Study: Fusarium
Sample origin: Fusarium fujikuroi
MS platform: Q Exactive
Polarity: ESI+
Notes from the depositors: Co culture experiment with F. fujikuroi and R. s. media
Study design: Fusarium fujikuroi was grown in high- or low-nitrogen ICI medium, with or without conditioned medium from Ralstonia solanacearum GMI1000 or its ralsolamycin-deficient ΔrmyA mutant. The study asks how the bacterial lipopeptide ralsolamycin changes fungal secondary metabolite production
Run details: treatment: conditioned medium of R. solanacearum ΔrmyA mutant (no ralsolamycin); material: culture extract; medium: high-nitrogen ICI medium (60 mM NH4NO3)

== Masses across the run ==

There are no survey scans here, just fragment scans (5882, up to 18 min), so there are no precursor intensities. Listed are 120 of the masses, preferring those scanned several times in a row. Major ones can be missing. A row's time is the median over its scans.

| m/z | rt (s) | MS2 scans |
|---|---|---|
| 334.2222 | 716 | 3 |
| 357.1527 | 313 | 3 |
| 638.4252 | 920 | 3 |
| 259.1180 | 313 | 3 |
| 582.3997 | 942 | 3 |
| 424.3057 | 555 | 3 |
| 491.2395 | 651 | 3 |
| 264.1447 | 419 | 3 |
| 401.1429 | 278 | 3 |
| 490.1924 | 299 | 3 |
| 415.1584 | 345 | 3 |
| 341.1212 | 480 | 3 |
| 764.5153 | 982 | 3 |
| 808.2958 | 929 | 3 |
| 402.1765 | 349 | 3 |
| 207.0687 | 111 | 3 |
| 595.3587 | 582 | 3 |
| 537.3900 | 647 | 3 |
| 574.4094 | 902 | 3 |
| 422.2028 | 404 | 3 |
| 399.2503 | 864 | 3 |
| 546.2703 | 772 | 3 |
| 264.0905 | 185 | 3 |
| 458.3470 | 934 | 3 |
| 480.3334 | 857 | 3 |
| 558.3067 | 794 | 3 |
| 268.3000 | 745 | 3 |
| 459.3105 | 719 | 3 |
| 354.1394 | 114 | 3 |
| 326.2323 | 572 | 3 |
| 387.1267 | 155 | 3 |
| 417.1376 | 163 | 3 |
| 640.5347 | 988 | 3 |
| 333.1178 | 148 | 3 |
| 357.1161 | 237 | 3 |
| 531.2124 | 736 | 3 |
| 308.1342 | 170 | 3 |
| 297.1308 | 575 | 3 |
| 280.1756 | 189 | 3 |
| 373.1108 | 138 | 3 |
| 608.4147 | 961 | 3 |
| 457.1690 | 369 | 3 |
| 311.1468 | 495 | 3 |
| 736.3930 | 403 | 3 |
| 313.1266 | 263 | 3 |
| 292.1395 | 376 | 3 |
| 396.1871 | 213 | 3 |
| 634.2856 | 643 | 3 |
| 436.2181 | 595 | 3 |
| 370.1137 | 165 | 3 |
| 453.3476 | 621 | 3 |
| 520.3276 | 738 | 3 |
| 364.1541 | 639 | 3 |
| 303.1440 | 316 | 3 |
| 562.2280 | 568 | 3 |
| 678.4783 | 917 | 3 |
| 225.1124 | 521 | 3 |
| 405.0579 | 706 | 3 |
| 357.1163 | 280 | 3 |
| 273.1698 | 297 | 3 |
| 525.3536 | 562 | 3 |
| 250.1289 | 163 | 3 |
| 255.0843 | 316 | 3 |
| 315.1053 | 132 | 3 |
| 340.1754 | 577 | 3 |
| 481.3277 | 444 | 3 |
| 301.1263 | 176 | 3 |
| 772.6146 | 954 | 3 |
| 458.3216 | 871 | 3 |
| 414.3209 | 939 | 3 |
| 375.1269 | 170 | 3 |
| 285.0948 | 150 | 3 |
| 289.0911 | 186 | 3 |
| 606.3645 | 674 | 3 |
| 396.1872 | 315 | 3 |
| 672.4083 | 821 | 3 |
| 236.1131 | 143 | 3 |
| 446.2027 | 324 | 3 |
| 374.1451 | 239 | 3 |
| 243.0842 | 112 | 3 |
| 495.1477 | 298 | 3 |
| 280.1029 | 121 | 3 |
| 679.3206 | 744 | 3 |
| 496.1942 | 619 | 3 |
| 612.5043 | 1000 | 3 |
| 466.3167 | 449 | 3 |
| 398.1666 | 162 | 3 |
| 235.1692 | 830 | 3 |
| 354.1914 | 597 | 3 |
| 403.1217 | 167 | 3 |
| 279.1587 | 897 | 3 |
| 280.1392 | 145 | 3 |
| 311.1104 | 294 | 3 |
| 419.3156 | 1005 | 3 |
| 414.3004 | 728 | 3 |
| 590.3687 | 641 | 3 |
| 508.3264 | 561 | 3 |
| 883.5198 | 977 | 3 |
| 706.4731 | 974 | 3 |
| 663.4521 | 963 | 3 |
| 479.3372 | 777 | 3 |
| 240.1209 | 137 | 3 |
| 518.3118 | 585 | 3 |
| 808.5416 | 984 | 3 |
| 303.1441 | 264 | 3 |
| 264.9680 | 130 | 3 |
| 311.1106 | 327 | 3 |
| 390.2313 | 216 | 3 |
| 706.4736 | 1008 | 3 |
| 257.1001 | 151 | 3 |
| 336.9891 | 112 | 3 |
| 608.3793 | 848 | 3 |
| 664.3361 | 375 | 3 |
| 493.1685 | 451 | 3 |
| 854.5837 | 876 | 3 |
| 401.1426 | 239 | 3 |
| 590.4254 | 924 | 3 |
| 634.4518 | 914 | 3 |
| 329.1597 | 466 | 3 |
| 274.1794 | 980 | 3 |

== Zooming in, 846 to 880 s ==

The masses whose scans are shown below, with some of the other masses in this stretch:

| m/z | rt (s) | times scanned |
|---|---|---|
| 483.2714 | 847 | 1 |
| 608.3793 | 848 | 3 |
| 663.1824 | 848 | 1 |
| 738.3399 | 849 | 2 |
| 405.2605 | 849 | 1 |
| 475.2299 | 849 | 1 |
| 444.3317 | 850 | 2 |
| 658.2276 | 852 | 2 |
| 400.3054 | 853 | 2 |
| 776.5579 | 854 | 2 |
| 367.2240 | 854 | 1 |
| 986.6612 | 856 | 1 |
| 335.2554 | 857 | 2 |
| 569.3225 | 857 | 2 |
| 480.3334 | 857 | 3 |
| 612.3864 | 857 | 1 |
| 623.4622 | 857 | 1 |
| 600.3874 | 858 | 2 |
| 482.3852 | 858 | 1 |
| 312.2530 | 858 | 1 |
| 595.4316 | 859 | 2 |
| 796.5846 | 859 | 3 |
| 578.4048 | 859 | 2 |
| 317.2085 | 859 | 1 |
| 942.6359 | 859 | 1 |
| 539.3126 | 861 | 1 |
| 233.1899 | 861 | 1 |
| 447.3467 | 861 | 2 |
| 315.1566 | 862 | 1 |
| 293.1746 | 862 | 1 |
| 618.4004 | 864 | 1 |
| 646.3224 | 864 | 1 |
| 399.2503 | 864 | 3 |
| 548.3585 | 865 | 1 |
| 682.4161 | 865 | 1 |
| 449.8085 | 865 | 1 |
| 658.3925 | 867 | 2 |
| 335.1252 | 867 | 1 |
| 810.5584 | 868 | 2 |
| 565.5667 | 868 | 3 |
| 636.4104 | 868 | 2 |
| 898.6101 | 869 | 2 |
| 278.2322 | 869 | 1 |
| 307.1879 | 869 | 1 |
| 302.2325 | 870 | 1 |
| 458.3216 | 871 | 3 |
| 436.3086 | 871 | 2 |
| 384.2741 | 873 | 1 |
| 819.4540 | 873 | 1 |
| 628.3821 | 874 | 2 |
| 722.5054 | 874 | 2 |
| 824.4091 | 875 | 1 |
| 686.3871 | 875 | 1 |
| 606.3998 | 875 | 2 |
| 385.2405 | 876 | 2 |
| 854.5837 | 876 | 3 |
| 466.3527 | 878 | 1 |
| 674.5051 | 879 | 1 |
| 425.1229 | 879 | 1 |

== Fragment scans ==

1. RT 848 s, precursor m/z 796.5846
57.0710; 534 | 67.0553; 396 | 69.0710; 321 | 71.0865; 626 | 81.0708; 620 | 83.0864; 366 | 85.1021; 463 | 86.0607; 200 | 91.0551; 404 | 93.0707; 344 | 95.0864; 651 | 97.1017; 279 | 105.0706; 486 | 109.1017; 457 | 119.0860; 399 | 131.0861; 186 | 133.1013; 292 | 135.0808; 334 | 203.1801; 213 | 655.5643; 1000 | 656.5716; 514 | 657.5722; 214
Fragments are those of a phosphatidylethanolamine. Mass fits PE 40:4, C45H82NO8P, as [M+H]+. Sum composition; the individual chains are not resolved.
Peak formulas, by exact mass:
- 57.0710 = C4H9+
- 67.0553 = C5H7+
- 69.0710 = C5H9+
- 71.0865 = C5H11+
- 81.0708 = C6H9+
- 83.0864 = C6H11+
- 85.1021 = C6H13+
- 86.0607 = C4H8NO+
- 91.0551 = C7H7+
- 93.0707 = C7H9+
- 95.0864 = C7H11+
- 97.1017 = C7H13+
- 105.0706 = C8H9+
- 109.1017 = C8H13+
- 119.0860 = C9H11+
- 131.0861 = C10H11+
- 133.1013 = C10H13+
- 135.0808 = C9H11O+
- 203.1801 = C15H23+

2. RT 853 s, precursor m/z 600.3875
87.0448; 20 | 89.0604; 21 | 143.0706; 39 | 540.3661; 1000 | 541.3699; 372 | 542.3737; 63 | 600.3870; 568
Tentative composition C33H55NNaO7+. Confidence 0.53.
Peak formulas, by exact mass:
- 540.3661 = C31H51NNaO5+ (loss of C2H4O2)
- 600.3870 = C33H55NNaO7+ (precursor)

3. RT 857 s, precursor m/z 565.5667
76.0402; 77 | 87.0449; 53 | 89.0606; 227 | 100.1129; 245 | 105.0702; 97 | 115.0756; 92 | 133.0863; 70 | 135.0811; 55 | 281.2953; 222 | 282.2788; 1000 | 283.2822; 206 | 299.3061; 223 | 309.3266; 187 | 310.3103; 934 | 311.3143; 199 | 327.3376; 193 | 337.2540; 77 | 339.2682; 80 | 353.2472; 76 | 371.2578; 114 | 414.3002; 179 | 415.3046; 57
[M+H]+ of C36H72N2O2; a weak lead is N-[2-(hexadecanoylamino)ethyl]octadecanamide, CCCCCCCCCCCCCCCCCC(=O)NCCNC(=O)CCCCCCCCCCCCCCC or something close to it. Confidence 0.70.
Peak formulas, by exact mass:
- 76.0402 = C2H6NO2+
- 87.0449 = C4H7O2+
- 100.1129 = C6H14N+
- 105.0702 = C8H9+
- 115.0756 = C6H11O2+
- 135.0811 = C9H11O+
- 281.2953 = C18H37N2+
- 282.2788 = C18H36NO+
- 299.3061 = C18H39N2O+
- 309.3266 = C20H41N2+
- 310.3103 = C20H40NO+
- 327.3376 = C20H43N2O+

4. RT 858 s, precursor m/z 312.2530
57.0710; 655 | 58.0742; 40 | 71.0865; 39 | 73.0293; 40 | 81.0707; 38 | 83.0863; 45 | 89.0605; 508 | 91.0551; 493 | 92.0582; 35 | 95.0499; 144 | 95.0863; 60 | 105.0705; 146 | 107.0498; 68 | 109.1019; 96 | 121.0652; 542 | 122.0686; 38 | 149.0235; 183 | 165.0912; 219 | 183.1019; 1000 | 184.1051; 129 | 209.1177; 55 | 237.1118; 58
[M+NH4]+ of C18H30O3; best candidate, uncertain: NP-40, CC(C)(C)CC(C)(C)c1ccc(OCCOCCO)cc1. Confidence 0.52.
Structure candidates for C18H30O3 [M+NH4]+, most likely first:
- NP-40, CC(C)(C)CC(C)(C)c1ccc(OCCOCCO)cc1 0.52
- 2-[2-[2-(2,4,4-trimethylpentan-2-yl)phenoxy]ethoxy]ethanol, CC(C)(C)CC(C)(C)c1ccccc1OCCOCCO 0.04
- other 0.44
Peak formulas, by exact mass:
- 57.0710 = C4H9+
- 83.0863 = C6H11+
- 91.0551 = C7H7+
- 95.0499 = C6H7O+
- 95.0863 = C7H11+
- 105.0705 = C8H9+
- 107.0498 = C7H7O+
- 109.1019 = C8H13+
- 121.0652 = C8H9O+
- 165.0912 = C10H13O2+
- 183.1019 = C10H15O3+

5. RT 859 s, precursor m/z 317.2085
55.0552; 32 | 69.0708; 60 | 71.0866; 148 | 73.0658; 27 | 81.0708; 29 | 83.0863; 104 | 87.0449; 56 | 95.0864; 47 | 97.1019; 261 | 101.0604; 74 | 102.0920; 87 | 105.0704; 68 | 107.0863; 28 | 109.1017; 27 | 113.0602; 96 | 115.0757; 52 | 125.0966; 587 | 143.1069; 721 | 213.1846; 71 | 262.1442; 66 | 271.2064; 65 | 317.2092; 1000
Comes out with scan 4, and together they fit one molecule, C18H30O3, as [M+NH4]+ there and [M+Na]+ here. The ion is then C18H30NaO3+.
Peak formulas, by exact mass:
- 55.0552 = C4H7+
- 69.0708 = C5H9+
- 71.0866 = C5H11+
- 81.0708 = C6H9+
- 83.0863 = C6H11+
- 87.0449 = C4H7O2+
- 95.0864 = C7H11+
- 97.1019 = C7H13+
- 101.0604 = C5H9O2+
- 105.0704 = C8H9+
- 113.0602 = C6H9O2+
- 115.0757 = C6H11O2+
- 125.0966 = C8H13O+
- 143.1069 = C8H15O2+
- 213.1846 = C13H25O2+
- 317.2092 = C18H30NaO3+ (precursor)

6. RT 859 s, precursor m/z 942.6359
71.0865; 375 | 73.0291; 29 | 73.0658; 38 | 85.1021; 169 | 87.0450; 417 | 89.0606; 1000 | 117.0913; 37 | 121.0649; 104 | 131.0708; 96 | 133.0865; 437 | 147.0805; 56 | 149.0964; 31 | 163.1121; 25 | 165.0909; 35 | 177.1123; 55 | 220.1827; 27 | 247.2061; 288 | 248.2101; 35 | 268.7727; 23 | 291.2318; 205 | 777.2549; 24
[M+NH4]+ of C47H88O17; a weak lead is CCCCCCCCCc1ccc(OCCOCCOCCOCCOCCOCCOCCOCCOCCOCCOCCOCCOCCOCCOCCOCCO)cc1 or something close to it. Confidence 0.52.
Structure candidates for C47H88O17 [M+NH4]+, most likely first:
- CCCCCCCCCc1ccc(OCCOCCOCCOCCOCCOCCOCCOCCOCCOCCOCCOCCOCCOCCOCCOCCO)cc1 0.37
- CCCCCCC(C)(C)c1ccc(OCCOCCOCCOCCOCCOCCOCCOCCOCCOCCOCCOCCOCCOCCOCCOCCO)cc1 0.07
- CCCCCC(C)(CC)c1ccc(OCCOCCOCCOCCOCCOCCOCCOCCOCCOCCOCCOCCOCCOCCOCCOCCO)cc1 0.06
- CCCC(C)(CC(C)C)c1ccc(OCCOCCOCCOCCOCCOCCOCCOCCOCCOCCOCCOCCOCCOCCOCCOCCO)cc1 0.06
- other 0.44
Peak formulas, by exact mass:
- 71.0865 = C5H11+
- 85.1021 = C6H13+
- 87.0450 = C4H7O2+
- 89.0606 = C4H9O2+
- 121.0649 = C8H9O+
- 131.0708 = C6H11O3+
- 133.0865 = C6H13O3+
- 147.0805 = C10H11O+
- 177.1123 = C8H17O4+
- 247.2061 = C17H27O+
- 291.2318 = C19H31O2+

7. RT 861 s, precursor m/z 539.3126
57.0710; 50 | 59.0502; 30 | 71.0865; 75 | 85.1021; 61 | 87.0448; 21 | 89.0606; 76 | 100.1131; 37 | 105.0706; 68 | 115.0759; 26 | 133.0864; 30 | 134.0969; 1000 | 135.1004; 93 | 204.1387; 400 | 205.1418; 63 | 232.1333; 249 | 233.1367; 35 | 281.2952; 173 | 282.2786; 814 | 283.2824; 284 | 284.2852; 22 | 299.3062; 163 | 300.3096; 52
Low-mass fragments fit 134.0969 C9H12N+, 105.0706 C8H9+, 89.0606 C4H9O2+, 85.1021 C6H13+, 71.0865 C5H11+. Formula: undetermined. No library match.

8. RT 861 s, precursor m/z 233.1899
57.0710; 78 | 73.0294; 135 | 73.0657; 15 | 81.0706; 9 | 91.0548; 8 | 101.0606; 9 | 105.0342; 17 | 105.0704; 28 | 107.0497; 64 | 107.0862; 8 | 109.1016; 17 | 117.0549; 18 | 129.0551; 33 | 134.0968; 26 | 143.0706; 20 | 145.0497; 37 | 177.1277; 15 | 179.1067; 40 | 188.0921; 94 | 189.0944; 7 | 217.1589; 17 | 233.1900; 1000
Tentative composition C16H25O+. The call may need more than this one scan.

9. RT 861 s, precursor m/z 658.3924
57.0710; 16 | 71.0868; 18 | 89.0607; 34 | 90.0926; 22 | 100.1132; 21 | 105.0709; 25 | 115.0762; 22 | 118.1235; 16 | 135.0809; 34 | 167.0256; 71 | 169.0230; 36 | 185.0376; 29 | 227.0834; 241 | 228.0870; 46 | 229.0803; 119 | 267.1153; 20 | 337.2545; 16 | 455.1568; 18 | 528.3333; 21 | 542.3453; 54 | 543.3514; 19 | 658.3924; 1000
Low-mass fragments fit 118.1235 C6H16NO+, 115.0762 C6H11O2+, 105.0709 C8H9+, 100.1132 C6H14N+, 90.0926 C4H12NO+, 89.0607 C4H9O2+, 71.0868 C5H11+, 57.0710 C4H9+. Formula candidates: C30H61NO12P+ 0.12. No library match.

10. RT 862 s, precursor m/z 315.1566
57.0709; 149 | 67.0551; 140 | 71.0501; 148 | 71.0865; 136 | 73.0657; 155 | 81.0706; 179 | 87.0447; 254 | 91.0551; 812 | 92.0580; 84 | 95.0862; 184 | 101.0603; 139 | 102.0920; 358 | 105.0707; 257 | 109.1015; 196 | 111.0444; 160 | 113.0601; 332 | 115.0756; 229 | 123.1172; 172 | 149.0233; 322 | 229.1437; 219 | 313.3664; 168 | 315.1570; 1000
Tentative composition C17H24NaO4+. Confidence 0.57.
Peak formulas, by exact mass:
- 57.0709 = C4H9+
- 67.0551 = C5H7+
- 71.0501 = C4H7O+
- 71.0865 = C5H11+
- 73.0657 = C4H9O+
- 81.0706 = C6H9+
- 87.0447 = C4H7O2+
- 91.0551 = C7H7+
- 95.0862 = C7H11+
- 101.0603 = C5H9O2+
- 105.0707 = C8H9+
- 109.1015 = C8H13+
- 111.0444 = C6H7O2+
- 113.0601 = C6H9O2+
- 115.0756 = C6H11O2+
- 123.1172 = C9H15+
- 149.0233 = C8H5O3+
- 229.1437 = C12H21O4+ (loss of C5H3Na)
- 315.1570 = C17H24NaO4+ (precursor)

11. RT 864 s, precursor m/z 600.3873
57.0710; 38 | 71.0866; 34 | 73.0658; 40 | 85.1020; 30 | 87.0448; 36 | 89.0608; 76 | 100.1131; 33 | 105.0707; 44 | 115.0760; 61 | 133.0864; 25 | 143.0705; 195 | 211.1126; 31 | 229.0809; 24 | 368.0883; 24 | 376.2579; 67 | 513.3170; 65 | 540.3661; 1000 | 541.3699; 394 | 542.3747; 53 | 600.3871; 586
Tentative composition C33H55NNaO7+. Confidence 0.53.
Peak formulas, by exact mass:
- 105.0707 = C8H9+
- 115.0760 = C6H11O2+
- 540.3661 = C31H51NNaO5+ (loss of C2H4O2)
- 600.3871 = C33H55NNaO7+ (precursor)

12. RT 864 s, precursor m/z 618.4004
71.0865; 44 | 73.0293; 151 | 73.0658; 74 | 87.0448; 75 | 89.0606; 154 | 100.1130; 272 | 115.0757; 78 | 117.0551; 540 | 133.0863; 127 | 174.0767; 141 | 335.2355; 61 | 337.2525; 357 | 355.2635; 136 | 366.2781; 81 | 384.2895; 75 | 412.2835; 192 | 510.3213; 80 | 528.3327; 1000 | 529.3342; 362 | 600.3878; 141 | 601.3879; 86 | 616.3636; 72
Formula candidates: C35H56NO8+ 0.78. The first would be C35H55NO8 as [M+H]+. Assuming C35H56NO8+: assigned product ions: 600.3878 C35H54NO7+, 528.3327 C31H46NO6+, 384.2895 C25H38NO2+, 355.2635 C24H35O2+, 337.2525 C24H33O+, 174.0767 C7H12NO4+, 117.0551 C5H9O3+, 115.0757 C6H11O2+, 100.1130 C6H14N+, 87.0448 C4H7O2+, 73.0658 C4H9O+, 73.0293 C3H5O2+, 71.0865 C5H11+. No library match.

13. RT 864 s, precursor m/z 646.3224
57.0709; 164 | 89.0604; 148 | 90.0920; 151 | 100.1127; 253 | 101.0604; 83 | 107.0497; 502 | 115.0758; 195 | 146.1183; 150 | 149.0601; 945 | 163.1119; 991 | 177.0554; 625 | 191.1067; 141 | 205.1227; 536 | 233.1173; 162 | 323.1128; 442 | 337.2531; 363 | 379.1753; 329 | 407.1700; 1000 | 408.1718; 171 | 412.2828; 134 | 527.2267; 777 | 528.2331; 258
Tentative composition C34H48NO11+. Confidence 0.78.
Peak formulas, by exact mass:
- 57.0709 = C4H9+
- 89.0604 = C4H9O2+
- 101.0604 = C5H9O2+
- 107.0497 = C7H7O+
- 115.0758 = C6H11O2+
- 149.0601 = C9H9O2+
- 163.1119 = C11H15O+
- 177.0554 = C10H9O3+
- 191.1067 = C12H15O2+
- 205.1227 = C13H17O2+
- 233.1173 = C14H17O3+
- 323.1128 = C16H19O7+
- 337.2531 = C24H33O+
- 379.1753 = C20H27O7+
- 407.1700 = C21H27O8+
- 412.2828 = C23H40O6+•
- 527.2267 = C29H35O9+

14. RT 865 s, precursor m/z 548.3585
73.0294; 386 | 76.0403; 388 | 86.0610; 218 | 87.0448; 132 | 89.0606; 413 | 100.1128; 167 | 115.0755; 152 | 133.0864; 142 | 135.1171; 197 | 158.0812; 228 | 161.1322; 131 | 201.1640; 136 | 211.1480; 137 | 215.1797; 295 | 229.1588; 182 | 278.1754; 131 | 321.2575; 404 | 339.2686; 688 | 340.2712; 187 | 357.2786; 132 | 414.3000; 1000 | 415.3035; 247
C31H50NO7+; most likely C31H49NO7 as [M+H]+. No structure assigned. Confidence 0.86.
Structure candidates for C31H49NO7 [M+H]+, most likely first:
- CC(=O)CCC(=O)OC1CCC2(C)C(CCC3C2CC(O)C2(C)C(C(C)CCC(=O)NCC(=O)O)CCC32)C1 (in silico) 0.10
- CC(=O)CCC(=O)OC1CC2C(CCC3CC(O)CCC32C)C2CCC(C(C)CCC(=O)NCC(=O)O)C12C (in silico) 0.04
- other 0.86
Peak formulas, by exact mass:
- 73.0294 = C3H5O2+
- 76.0403 = C2H6NO2+
- 86.0610 = C4H8NO+
- 87.0448 = C4H7O2+
- 100.1128 = C6H14N+
- 115.0755 = C6H11O2+
- 135.1171 = C10H15+
- 158.0812 = C7H12NO3+
- 161.1322 = C12H17+
- 201.1640 = C15H21+
- 211.1480 = C16H19+
- 215.1797 = C16H23+
- 229.1588 = C16H21O+
- 278.1754 = C16H24NO3+
- 321.2575 = C24H33+
- 339.2686 = C24H35O+
- 357.2786 = C24H37O2+
- 414.3000 = C26H40NO3+

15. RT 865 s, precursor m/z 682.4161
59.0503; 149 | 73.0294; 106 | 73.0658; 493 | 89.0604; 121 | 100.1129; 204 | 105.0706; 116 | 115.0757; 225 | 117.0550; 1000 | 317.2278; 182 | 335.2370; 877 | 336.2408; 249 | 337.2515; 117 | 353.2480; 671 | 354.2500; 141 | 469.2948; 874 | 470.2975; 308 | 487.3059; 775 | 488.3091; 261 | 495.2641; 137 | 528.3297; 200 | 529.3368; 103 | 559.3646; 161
Low-mass fragments fit 117.0550 C5H9O3+, 105.0706 C8H9+, 100.1129 C6H14N+, 89.0604 C4H9O2+, 73.0658 C4H9O+, 73.0294 C3H5O2+, 59.0503 C3H7O+. Formula: undetermined. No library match.

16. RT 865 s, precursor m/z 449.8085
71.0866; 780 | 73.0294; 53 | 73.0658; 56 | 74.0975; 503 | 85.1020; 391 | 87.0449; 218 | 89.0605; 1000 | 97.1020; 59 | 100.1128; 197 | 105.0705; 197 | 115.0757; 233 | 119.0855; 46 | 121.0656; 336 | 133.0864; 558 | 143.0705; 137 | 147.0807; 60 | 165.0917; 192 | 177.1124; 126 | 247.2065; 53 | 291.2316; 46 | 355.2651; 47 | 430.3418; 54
Low-mass fragments fit 121.0656 C8H9O+, 105.0705 C8H9+, 100.1128 C6H14N+, 97.1020 C7H13+, 89.0605 C4H9O2+, 87.0449 C4H7O2+, 85.1020 C6H13+, 74.0975 C4H12N+, 73.0658 C4H9O+, 73.0294 C3H5O2+, 71.0866 C5H11+. Possible markers: 89.0605 (polyethylene glycol unit). Formula: undetermined. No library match.

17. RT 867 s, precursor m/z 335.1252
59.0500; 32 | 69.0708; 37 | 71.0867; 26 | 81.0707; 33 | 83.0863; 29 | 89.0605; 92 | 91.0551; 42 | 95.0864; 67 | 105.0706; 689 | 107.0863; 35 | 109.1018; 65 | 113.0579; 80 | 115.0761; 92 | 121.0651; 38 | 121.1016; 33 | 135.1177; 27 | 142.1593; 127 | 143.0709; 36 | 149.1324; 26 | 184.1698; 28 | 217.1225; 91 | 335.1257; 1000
Likely Benzyl butyl phthalate, CCCCOC(=O)c1ccccc1C(=O)OCc1ccccc1 or a close isomer (C19H20O4, [M+Na]+). This ion alone may not settle the call. Confidence 0.85.
Peak formulas, by exact mass:
- 59.0500 = C3H7O+
- 69.0708 = C5H9+
- 81.0707 = C6H9+
- 83.0863 = C6H11+
- 91.0551 = C7H7+
- 95.0864 = C7H11+
- 105.0706 = C8H9+
- 107.0863 = C8H11+
- 109.1018 = C8H13+
- 113.0579 = C4H10NaO2+
- 115.0761 = C6H11O2+
- 121.0651 = C8H9O+
- 121.1016 = C9H13+
- 217.1225 = C14H17O2+
- 335.1257 = C19H20NaO4+ (precursor)

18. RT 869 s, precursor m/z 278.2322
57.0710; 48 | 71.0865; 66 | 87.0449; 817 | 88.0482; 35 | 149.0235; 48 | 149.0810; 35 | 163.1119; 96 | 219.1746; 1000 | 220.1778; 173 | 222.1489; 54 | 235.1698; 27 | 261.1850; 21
Tentative composition C14H32NO4+. This ion alone may not settle the call. Some main peaks are unassigned, so the spectrum may be mixed.

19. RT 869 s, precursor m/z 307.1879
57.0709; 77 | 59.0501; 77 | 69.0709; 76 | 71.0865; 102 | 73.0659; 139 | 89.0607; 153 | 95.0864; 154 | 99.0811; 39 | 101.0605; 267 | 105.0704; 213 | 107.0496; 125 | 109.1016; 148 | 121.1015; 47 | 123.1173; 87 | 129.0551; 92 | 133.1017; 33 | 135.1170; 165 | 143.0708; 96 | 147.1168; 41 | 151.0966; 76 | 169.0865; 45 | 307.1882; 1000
Tentative composition C16H28NaO4+. This ion alone may not settle the call. Confidence 0.90.
Peak formulas, by exact mass:
- 57.0709 = C4H9+
- 59.0501 = C3H7O+
- 69.0709 = C5H9+
- 71.0865 = C5H11+
- 73.0659 = C4H9O+
- 95.0864 = C7H11+
- 99.0811 = C6H11O+
- 101.0605 = C5H9O2+
- 105.0704 = C8H9+
- 107.0496 = C7H7O+
- 109.1016 = C8H13+
- 121.1015 = C9H13+
- 123.1173 = C9H15+
- 129.0551 = C6H9O3+
- 133.1017 = C10H13+
- 135.1170 = C10H15+
- 147.1168 = C11H15+
- 151.0966 = C6H15O4+
- 169.0865 = C9H13O3+
- 307.1882 = C16H28NaO4+ (precursor)

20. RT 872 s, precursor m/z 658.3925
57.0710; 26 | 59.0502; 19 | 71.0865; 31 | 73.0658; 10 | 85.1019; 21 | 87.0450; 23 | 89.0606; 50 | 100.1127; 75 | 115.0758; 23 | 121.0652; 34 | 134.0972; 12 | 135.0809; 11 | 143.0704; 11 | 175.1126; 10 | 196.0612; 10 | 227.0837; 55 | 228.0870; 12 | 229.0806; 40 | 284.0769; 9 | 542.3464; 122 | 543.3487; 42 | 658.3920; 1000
Low-mass fragments fit 134.0972 C9H12N+, 100.1127 C6H14N+, 89.0606 C4H9O2+, 87.0450 C4H7O2+, 85.1019 C6H13+, 73.0658 C4H9O+, 71.0865 C5H11+, 59.0502 C3H7O+, 57.0710 C4H9+. Possible markers: 89.0606 (polyethylene glycol unit). Formula candidates: C30H61NO12P+ 0.12. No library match.

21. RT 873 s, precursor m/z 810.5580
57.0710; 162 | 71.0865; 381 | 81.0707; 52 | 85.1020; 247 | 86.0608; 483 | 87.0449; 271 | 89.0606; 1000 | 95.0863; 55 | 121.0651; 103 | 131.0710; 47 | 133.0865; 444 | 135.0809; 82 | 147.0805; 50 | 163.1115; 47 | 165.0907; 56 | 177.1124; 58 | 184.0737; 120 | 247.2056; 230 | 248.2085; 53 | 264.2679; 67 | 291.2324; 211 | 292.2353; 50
Tentative composition C41H80NO14+. The call may need more than this one scan. Confidence 0.52.
Peak formulas, by exact mass:
- 57.0710 = C4H9+
- 71.0865 = C5H11+
- 81.0707 = C6H9+
- 85.1020 = C6H13+
- 87.0449 = C4H7O2+
- 89.0606 = C4H9O2+
- 95.0863 = C7H11+
- 121.0651 = C8H9O+
- 131.0710 = C6H11O3+
- 133.0865 = C6H13O3+
- 135.0809 = C9H11O+
- 147.0805 = C10H11O+
- 163.1115 = C11H15O+
- 165.0907 = C10H13O2+
- 177.1124 = C8H17O4+
- 247.2056 = C17H27O+
- 264.2679 = C18H34N+
- 291.2324 = C19H31O2+

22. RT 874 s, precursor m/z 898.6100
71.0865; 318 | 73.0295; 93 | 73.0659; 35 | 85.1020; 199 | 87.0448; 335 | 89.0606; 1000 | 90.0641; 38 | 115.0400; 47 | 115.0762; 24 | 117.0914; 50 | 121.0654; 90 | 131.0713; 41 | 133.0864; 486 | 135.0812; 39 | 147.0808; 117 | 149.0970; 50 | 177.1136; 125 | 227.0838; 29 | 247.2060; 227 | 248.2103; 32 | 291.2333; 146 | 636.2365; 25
[M+NH4]+ of C45H84O16; a weak lead is CCCCCCCCCc1ccc(OCCOCCOCCOCCOCCOCCOCCOCCOCCOCCOCCOCCOCCOCCOCCO)cc1 or something close to it. Confidence 0.52.
Structure candidates for C45H84O16 [M+NH4]+, most likely first:
- CCCCCCCCCc1ccc(OCCOCCOCCOCCOCCOCCOCCOCCOCCOCCOCCOCCOCCOCCOCCO)cc1 0.39
- CCC(C)CCC(CC)c1ccc(OCCOCCOCCOCCOCCOCCOCCOCCOCCOCCOCCOCCOCCOCCOCCO)cc1 0.04
- other 0.57
Peak formulas, by exact mass:
- 71.0865 = C5H11+
- 73.0295 = C3H5O2+
- 85.1020 = C6H13+
- 87.0448 = C4H7O2+
- 89.0606 = C4H9O2+
- 115.0400 = C5H7O3+
- 117.0914 = C6H13O2+
- 121.0654 = C8H9O+
- 131.0713 = C6H11O3+
- 133.0864 = C6H13O3+
- 147.0808 = C10H11O+
- 149.0970 = C10H13O+
- 177.1136 = C8H17O4+
- 247.2060 = C17H27O+
- 291.2333 = C19H31O2+

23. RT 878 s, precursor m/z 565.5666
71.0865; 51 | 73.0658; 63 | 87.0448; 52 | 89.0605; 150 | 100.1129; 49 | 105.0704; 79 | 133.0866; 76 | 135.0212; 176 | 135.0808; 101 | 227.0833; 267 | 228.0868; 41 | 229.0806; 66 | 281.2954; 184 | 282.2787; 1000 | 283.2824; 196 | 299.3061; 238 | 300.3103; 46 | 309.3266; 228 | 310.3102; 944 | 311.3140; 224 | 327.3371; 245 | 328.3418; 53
Likely N-[2-(hexadecanoylamino)ethyl]octadecanamide, CCCCCCCCCCCCCCCCCC(=O)NCCNC(=O)CCCCCCCCCCCCCCC or a close isomer (C36H72N2O2, [M+H]+). Confidence 0.71.
Peak formulas, by exact mass:
- 71.0865 = C5H11+
- 73.0658 = C4H9O+
- 87.0448 = C4H7O2+
- 100.1129 = C6H14N+
- 105.0704 = C8H9+
- 135.0808 = C9H11O+
- 281.2954 = C18H37N2+
- 282.2787 = C18H36NO+
- 299.3061 = C18H39N2O+
- 309.3266 = C20H41N2+
- 310.3102 = C20H40NO+
- 327.3371 = C20H43N2O+

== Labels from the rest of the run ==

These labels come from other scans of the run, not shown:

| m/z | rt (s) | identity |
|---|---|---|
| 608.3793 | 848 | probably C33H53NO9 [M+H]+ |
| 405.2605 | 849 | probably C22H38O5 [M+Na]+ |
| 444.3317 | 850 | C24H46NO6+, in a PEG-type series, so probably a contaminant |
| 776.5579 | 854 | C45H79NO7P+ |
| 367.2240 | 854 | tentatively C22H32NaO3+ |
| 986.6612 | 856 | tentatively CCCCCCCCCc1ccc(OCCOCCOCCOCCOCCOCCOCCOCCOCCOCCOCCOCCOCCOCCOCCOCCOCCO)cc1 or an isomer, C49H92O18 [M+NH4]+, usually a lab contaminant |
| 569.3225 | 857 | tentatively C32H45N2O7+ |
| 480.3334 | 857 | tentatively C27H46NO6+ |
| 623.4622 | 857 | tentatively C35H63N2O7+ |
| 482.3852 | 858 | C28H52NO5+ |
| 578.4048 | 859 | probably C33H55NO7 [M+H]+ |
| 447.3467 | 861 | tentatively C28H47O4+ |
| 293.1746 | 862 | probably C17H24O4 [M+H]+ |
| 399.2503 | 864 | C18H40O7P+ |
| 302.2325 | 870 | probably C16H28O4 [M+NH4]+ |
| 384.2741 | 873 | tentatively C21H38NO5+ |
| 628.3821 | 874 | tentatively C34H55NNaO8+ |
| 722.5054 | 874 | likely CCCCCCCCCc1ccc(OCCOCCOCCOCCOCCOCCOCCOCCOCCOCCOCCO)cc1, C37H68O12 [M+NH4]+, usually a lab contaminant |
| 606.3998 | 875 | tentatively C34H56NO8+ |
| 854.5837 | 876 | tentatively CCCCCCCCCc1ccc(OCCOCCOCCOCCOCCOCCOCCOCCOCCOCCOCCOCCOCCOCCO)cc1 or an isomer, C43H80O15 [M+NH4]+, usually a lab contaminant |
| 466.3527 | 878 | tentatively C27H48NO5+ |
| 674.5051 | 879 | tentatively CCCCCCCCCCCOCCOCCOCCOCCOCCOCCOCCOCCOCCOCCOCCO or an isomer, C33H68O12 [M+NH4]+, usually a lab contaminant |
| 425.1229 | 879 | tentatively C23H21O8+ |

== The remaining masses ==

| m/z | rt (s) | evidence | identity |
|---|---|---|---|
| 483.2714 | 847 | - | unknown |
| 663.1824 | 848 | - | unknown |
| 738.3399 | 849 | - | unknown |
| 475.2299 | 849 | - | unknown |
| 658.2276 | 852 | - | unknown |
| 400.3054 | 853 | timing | probably [M+NH4]+ of the molecule that gives 405.2605 (C22H38O5) |
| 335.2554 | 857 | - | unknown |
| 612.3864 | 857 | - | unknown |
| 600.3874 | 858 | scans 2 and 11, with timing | probably [M+Na]+ of the molecule that gives 578.4048 (C33H55NO7) |
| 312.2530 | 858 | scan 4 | tentatively NP-40, C18H30O3 [M+NH4]+, usually a lab contaminant |
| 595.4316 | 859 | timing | probably [M+NH4]+ of the molecule that gives 578.4048 (C33H55NO7) |
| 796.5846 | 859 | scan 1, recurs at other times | PE 40:4, C45H82NO8P [M+H]+ (perhaps background, or a peak's tail) |
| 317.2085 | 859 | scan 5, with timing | probably [M+Na]+ of the molecule that gives 312.2530 (tentatively NP-40), usually a lab contaminant |
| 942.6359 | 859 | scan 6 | tentatively CCCCCCCCCc1ccc(OCCOCCOCCOCCOCCOCCOCCOCCOCCOCCOCCOCCOCCOCCOCCOCCO)cc1 or an isomer, C47H88O17 [M+NH4]+, usually a lab contaminant |
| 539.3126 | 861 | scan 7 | unknown |
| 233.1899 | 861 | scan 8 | tentatively C16H25O+ |
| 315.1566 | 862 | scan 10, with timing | probably [M+Na]+ of the molecule that gives 293.1746 (C17H24O4) |
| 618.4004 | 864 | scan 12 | unknown |
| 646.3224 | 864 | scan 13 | tentatively C34H48NO11+ |
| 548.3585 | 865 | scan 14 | probably C31H49NO7 [M+H]+ |
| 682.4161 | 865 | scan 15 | unknown |
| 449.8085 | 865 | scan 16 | unknown |
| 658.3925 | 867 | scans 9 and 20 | unknown |
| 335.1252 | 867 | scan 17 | likely Benzyl butyl phthalate or an isomer, C19H20O4 [M+Na]+, usually a lab contaminant |
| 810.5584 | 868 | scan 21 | tentatively C41H80NO14+, in a PEG-type series, so probably a contaminant |
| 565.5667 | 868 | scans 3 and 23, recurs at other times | likely N-[2-(hexadecanoylamino)ethyl]octadecanamide or an isomer, C36H72N2O2 [M+H]+, usually a lab contaminant (perhaps background, or a peak's tail) |
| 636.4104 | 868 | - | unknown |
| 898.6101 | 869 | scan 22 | tentatively CCCCCCCCCc1ccc(OCCOCCOCCOCCOCCOCCOCCOCCOCCOCCOCCOCCOCCOCCOCCO)cc1 or an isomer, C45H84O16 [M+NH4]+, usually a lab contaminant |
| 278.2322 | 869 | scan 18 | tentatively C14H32NO4+ (the spectrum may be mixed) |
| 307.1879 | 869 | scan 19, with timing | probably [M+Na]+ of the molecule that gives 302.2325 (C16H28O4) |
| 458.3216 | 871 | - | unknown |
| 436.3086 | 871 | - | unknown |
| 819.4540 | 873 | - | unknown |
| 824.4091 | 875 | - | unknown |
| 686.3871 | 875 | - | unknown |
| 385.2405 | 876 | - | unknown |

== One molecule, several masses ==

- At 849 s, 2 masses probably come from one molecule, C22H38O5: 405.2605 [M+Na]+ and 400.3054 [M+NH4]+.
- At 858 s, 2 masses probably come from one molecule, tentatively NP-40 (C18H30O3), usually a lab contaminant: 312.2530 [M+NH4]+ and 317.2085 [M+Na]+.
- At 859 s, 3 masses probably come from one molecule, C33H55NO7: 578.4048 [M+H]+, 600.3874 [M+Na]+ and 595.4316 [M+NH4]+.
- At 862 s, 2 masses probably come from one molecule, C17H24O4: 293.1746 [M+H]+ and 315.1566 [M+Na]+.
- At 870 s, 2 masses probably come from one molecule, C16H28O4: 302.2325 [M+NH4]+ and 307.1879 [M+Na]+.